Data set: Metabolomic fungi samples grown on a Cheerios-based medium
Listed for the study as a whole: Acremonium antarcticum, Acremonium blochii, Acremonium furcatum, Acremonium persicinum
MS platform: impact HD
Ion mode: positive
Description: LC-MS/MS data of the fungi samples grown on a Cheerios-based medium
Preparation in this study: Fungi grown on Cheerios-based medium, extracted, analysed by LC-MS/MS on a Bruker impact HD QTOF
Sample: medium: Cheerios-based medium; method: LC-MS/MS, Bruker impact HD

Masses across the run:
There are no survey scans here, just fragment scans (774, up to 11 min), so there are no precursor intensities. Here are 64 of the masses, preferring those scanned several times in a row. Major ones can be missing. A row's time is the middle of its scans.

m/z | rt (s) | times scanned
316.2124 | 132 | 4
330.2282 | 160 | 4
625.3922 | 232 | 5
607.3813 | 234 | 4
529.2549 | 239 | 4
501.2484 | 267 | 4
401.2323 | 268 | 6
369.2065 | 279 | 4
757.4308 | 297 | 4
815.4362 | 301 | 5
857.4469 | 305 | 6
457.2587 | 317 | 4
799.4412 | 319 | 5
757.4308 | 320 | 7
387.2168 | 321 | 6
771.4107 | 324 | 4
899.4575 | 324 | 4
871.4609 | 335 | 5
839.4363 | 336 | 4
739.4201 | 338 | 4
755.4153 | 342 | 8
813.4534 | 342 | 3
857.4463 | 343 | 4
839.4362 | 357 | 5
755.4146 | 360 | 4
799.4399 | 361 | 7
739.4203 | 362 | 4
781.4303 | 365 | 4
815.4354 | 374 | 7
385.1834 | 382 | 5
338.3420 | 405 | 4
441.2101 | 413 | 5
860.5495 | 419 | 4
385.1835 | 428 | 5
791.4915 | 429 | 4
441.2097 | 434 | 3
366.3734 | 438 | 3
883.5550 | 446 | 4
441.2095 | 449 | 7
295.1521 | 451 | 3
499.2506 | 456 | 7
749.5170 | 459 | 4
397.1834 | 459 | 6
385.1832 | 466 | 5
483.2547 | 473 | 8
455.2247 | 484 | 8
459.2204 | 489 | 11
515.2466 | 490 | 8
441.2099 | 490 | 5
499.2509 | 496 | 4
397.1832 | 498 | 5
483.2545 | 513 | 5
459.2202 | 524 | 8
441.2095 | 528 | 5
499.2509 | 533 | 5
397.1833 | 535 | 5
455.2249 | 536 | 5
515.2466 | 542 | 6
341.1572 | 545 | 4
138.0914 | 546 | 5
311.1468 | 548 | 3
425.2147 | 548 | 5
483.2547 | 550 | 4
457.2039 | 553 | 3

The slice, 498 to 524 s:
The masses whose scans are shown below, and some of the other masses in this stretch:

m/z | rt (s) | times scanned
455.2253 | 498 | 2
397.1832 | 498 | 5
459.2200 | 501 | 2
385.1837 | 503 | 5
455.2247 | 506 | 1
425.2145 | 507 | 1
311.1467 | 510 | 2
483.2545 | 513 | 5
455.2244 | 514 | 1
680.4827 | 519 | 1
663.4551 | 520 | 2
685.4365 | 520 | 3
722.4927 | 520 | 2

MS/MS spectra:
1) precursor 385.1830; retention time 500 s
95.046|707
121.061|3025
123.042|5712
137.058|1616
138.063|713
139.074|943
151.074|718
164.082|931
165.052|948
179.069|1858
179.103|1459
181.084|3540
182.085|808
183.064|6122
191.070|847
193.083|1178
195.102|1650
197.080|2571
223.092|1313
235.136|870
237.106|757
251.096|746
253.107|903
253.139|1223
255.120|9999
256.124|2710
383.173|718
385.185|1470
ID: Best ion formula, uncertain: C17H30NaO8+.
Peak formulas, by exact mass: m/z 385.185 C17H30NaO8+ (precursor); m/z 253.139 C12H22NaO4+; m/z 197.080 C10H13O4+; m/z 195.102 C11H15O3+; m/z 193.083 C9H14NaO3+; m/z 191.070 C11H11O3+; m/z 183.064 C9H11O4+; m/z 181.084 C8H14NaO3+; m/z 179.103 C9H16NaO2+; m/z 179.069 C10H11O3+; m/z 165.052 C7H10NaO3+; m/z 137.058 C6H10NaO2+; m/z 95.046 C4H8NaO+

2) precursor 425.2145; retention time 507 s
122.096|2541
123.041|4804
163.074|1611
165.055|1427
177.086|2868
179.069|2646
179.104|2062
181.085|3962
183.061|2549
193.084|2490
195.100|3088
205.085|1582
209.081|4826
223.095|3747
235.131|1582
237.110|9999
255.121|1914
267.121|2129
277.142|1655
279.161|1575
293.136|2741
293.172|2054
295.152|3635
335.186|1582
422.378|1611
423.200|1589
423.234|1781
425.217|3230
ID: C20H34NaO8+; most likely C20H34O8 as [M+Na]+. No structure assigned. A better scan would help confirm this.
Peak formulas, by exact mass: m/z 425.217 C20H34NaO8+ (precursor); m/z 335.186 C19H27O5+; m/z 293.172 C15H26NaO4+; m/z 293.136 C14H22NaO5+; m/z 277.142 C14H22NaO4+; m/z 209.081 C11H13O4+; m/z 205.085 C12H13O3+; m/z 183.061 C7H12NaO4+; m/z 181.085 C10H13O3+; m/z 179.104 C9H16NaO2+; m/z 179.069 C10H11O3+; m/z 165.055 C9H9O3+; m/z 163.074 C10H11O2+

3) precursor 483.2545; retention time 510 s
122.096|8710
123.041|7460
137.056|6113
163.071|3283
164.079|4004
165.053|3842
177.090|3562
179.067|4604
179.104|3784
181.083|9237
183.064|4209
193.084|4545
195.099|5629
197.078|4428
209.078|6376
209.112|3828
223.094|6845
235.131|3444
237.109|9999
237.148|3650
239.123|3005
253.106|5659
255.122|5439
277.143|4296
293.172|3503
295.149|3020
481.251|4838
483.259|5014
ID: Best ion formula, uncertain: C23H40NaO9+. A better scan would help confirm this.
Peak formulas, by exact mass: m/z 483.259 C23H40NaO9+ (precursor); m/z 295.149 C14H24NaO5+; m/z 293.172 C15H26NaO4+; m/z 239.123 C11H20NaO4+; m/z 237.148 C14H21O3+; m/z 237.109 C11H18NaO4+; m/z 209.078 C9H14NaO4+; m/z 197.078 C8H14NaO4+; m/z 195.099 C9H16NaO3+; m/z 193.084 C9H14NaO3+; m/z 183.064 C9H11O4+; m/z 181.083 C8H14NaO3+; m/z 179.104 C9H16NaO2+; m/z 179.067 C8H12NaO3+; m/z 165.053 C9H9O3+; m/z 163.071 C8H12NaO2+; m/z 137.056 C6H10NaO2+

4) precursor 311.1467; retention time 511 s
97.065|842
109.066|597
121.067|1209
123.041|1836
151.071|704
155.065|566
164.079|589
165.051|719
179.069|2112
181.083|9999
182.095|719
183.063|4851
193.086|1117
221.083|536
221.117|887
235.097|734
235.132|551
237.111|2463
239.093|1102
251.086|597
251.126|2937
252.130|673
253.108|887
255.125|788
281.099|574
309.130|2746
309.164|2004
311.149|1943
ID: Best ion formula, uncertain: C14H24NaO6+. The call may need more than this one scan.
Peak formulas, by exact mass: m/z 311.149 C14H24NaO6+ (precursor); m/z 281.099 C12H18NaO6+ (loss of C2H6); m/z 251.086 C11H16NaO5+ (loss of C3H8O); m/z 235.132 C14H19O3+; m/z 221.117 C13H17O3+; m/z 193.086 C11H13O3+; m/z 183.063 C7H12NaO4+; m/z 181.083 C8H14NaO3+; m/z 179.069 C8H12NaO3+; m/z 165.051 C7H10NaO3+; m/z 97.065 C6H9O+

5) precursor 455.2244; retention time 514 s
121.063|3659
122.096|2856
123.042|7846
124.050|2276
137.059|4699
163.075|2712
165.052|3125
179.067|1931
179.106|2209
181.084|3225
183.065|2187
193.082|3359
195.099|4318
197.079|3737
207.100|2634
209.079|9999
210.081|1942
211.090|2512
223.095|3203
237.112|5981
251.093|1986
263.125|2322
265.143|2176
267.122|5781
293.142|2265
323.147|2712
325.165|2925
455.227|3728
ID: C21H36NaO9+; most likely C21H36O9 as [M+Na]+. No structure assigned.
Peak formulas, by exact mass: m/z 455.227 C21H36NaO9+ (precursor); m/z 325.165 C17H25O6+; m/z 323.147 C15H24NaO6+; m/z 265.143 C15H21O4+; m/z 263.125 C13H20NaO4+; m/z 237.112 C13H17O4+; m/z 195.099 C9H16NaO3+; m/z 193.082 C9H14NaO3+; m/z 183.065 C9H11O4+; m/z 179.106 C11H15O2+; m/z 179.067 C8H12NaO3+; m/z 165.052 C7H10NaO3+; m/z 163.075 C10H11O2+; m/z 137.059 C8H9O2+

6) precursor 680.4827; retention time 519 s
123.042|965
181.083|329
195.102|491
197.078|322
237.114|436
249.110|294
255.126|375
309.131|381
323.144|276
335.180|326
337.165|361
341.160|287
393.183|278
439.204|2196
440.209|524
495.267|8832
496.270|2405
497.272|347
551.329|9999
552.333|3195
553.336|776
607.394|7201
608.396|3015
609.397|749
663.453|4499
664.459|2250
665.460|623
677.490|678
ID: Likely Tris(2,4-di-tert-butylphenyl)phosphate, CC(C)(C)c1ccc(OP(=O)(Oc2ccc(C(C)(C)C)cc2C(C)(C)C)Oc2ccc(C(C)(C)C)cc2C(C)(C)C)c(C(C)(C)C)c1 (C42H63O4P, [M+NH4]+). Likely class: Organic phosphoric acids and derivatives.
Structure candidates for C42H63O4P [M+NH4]+, most likely first: Tris(2,4-di-tert-butylphenyl)phosphate, CC(C)(C)c1ccc(OP(=O)(Oc2ccc(C(C)(C)C)cc2C(C)(C)C)Oc2ccc(C(C)(C)C)cc2C(C)(C)C)c(C(C)(C)C)c1 (79%); not listed (21%)
Peak formulas, by exact mass: m/z 663.453 C42H64O4P+ (loss of NH3); m/z 607.394 C38H56O4P+ (loss of C4H11N); m/z 551.329 C34H48O4P+; m/z 495.267 C30H40O4P+; m/z 439.204 C26H32O4P+

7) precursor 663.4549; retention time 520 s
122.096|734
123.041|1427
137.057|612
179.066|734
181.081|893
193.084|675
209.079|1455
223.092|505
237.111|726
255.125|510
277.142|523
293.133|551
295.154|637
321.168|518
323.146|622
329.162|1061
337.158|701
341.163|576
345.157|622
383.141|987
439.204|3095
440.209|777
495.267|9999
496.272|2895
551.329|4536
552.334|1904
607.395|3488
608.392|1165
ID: Elutes with scan 6, and the two masses fit one molecule, C42H63O4P, as [M+NH4]+ there and [M+H]+ here. [M+H]+ of C42H63O4P; best candidate, uncertain: Tris(2,4-di-tert-butylphenyl)phosphate, CC(C)(C)c1ccc(OP(=O)(Oc2ccc(C(C)(C)C)cc2C(C)(C)C)Oc2ccc(C(C)(C)C)cc2C(C)(C)C)c(C(C)(C)C)c1.
Structure candidates for C42H63O4P [M+H]+, most likely first: Tris(2,4-di-tert-butylphenyl)phosphate, CC(C)(C)c1ccc(OP(=O)(Oc2ccc(C(C)(C)C)cc2C(C)(C)C)Oc2ccc(C(C)(C)C)cc2C(C)(C)C)c(C(C)(C)C)c1 (50%); tris(3,5-ditert-butylphenyl) phosphate, CC(C)(C)c1cc(OP(=O)(Oc2cc(C(C)(C)C)cc(C(C)(C)C)c2)Oc2cc(C(C)(C)C)cc(C(C)(C)C)c2)cc(C(C)(C)C)c1 (4%); tris(3,4-ditert-butylphenyl) phosphate, CC(C)(C)c1ccc(OP(=O)(Oc2ccc(C(C)(C)C)c(C(C)(C)C)c2)Oc2ccc(C(C)(C)C)c(C(C)(C)C)c2)cc1C(C)(C)C (4%); tris(2,5-ditert-butylphenyl) phosphate, CC(C)(C)c1ccc(C(C)(C)C)c(OP(=O)(Oc2cc(C(C)(C)C)ccc2C(C)(C)C)Oc2cc(C(C)(C)C)ccc2C(C)(C)C)c1 (4%); not listed (38%)
Peak formulas, by exact mass: m/z 551.329 C34H48O4P+; m/z 495.267 C30H40O4P+; m/z 439.204 C26H32O4P+; m/z 383.141 C22H24O4P+; m/z 293.133 C23H17+

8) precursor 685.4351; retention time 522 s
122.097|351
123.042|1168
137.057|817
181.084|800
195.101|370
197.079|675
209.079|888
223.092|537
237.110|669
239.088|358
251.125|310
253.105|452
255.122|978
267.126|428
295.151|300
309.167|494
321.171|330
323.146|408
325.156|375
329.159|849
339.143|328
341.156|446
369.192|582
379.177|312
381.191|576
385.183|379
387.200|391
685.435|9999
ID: Appears at about the same time as scan 6, and together they fit one molecule, C42H63O4P, as [M+NH4]+ there and [M+Na]+ here. So this ion is probably C42H63NaO4P+.

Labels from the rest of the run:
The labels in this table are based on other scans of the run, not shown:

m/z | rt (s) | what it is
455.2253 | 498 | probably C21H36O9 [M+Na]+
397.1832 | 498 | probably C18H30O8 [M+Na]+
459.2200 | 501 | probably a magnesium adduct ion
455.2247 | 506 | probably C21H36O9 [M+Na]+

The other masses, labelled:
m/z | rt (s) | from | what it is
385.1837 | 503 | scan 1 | tentatively C17H30NaO8+
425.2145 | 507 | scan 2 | probably C20H34O8 [M+Na]+
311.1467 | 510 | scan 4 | tentatively C14H24NaO6+
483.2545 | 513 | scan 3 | tentatively C23H40NaO9+
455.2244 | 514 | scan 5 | probably C21H36O9 [M+Na]+
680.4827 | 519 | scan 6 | likely Tris(2,4-di-tert-butylphenyl)phosphate, C42H63O4P [M+NH4]+, usually a lab contaminant
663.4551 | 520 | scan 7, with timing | probably [M+H]+ of the molecule that gives 680.4827 (likely Tris(2,4-di-tert-butylphenyl)phosphate), usually a lab contaminant
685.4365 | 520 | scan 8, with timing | probably [M+Na]+ of the molecule that gives 680.4827 (likely Tris(2,4-di-tert-butylphenyl)phosphate), usually a lab contaminant
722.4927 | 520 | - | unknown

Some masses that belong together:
- At 519 s, 3 masses probably come from one molecule, likely Tris(2,4-di-tert-butylphenyl)phosphate (C42H63O4P), usually a lab contaminant: 680.4827 [M+NH4]+, 663.4551 [M+H]+ and 685.4365 [M+Na]+.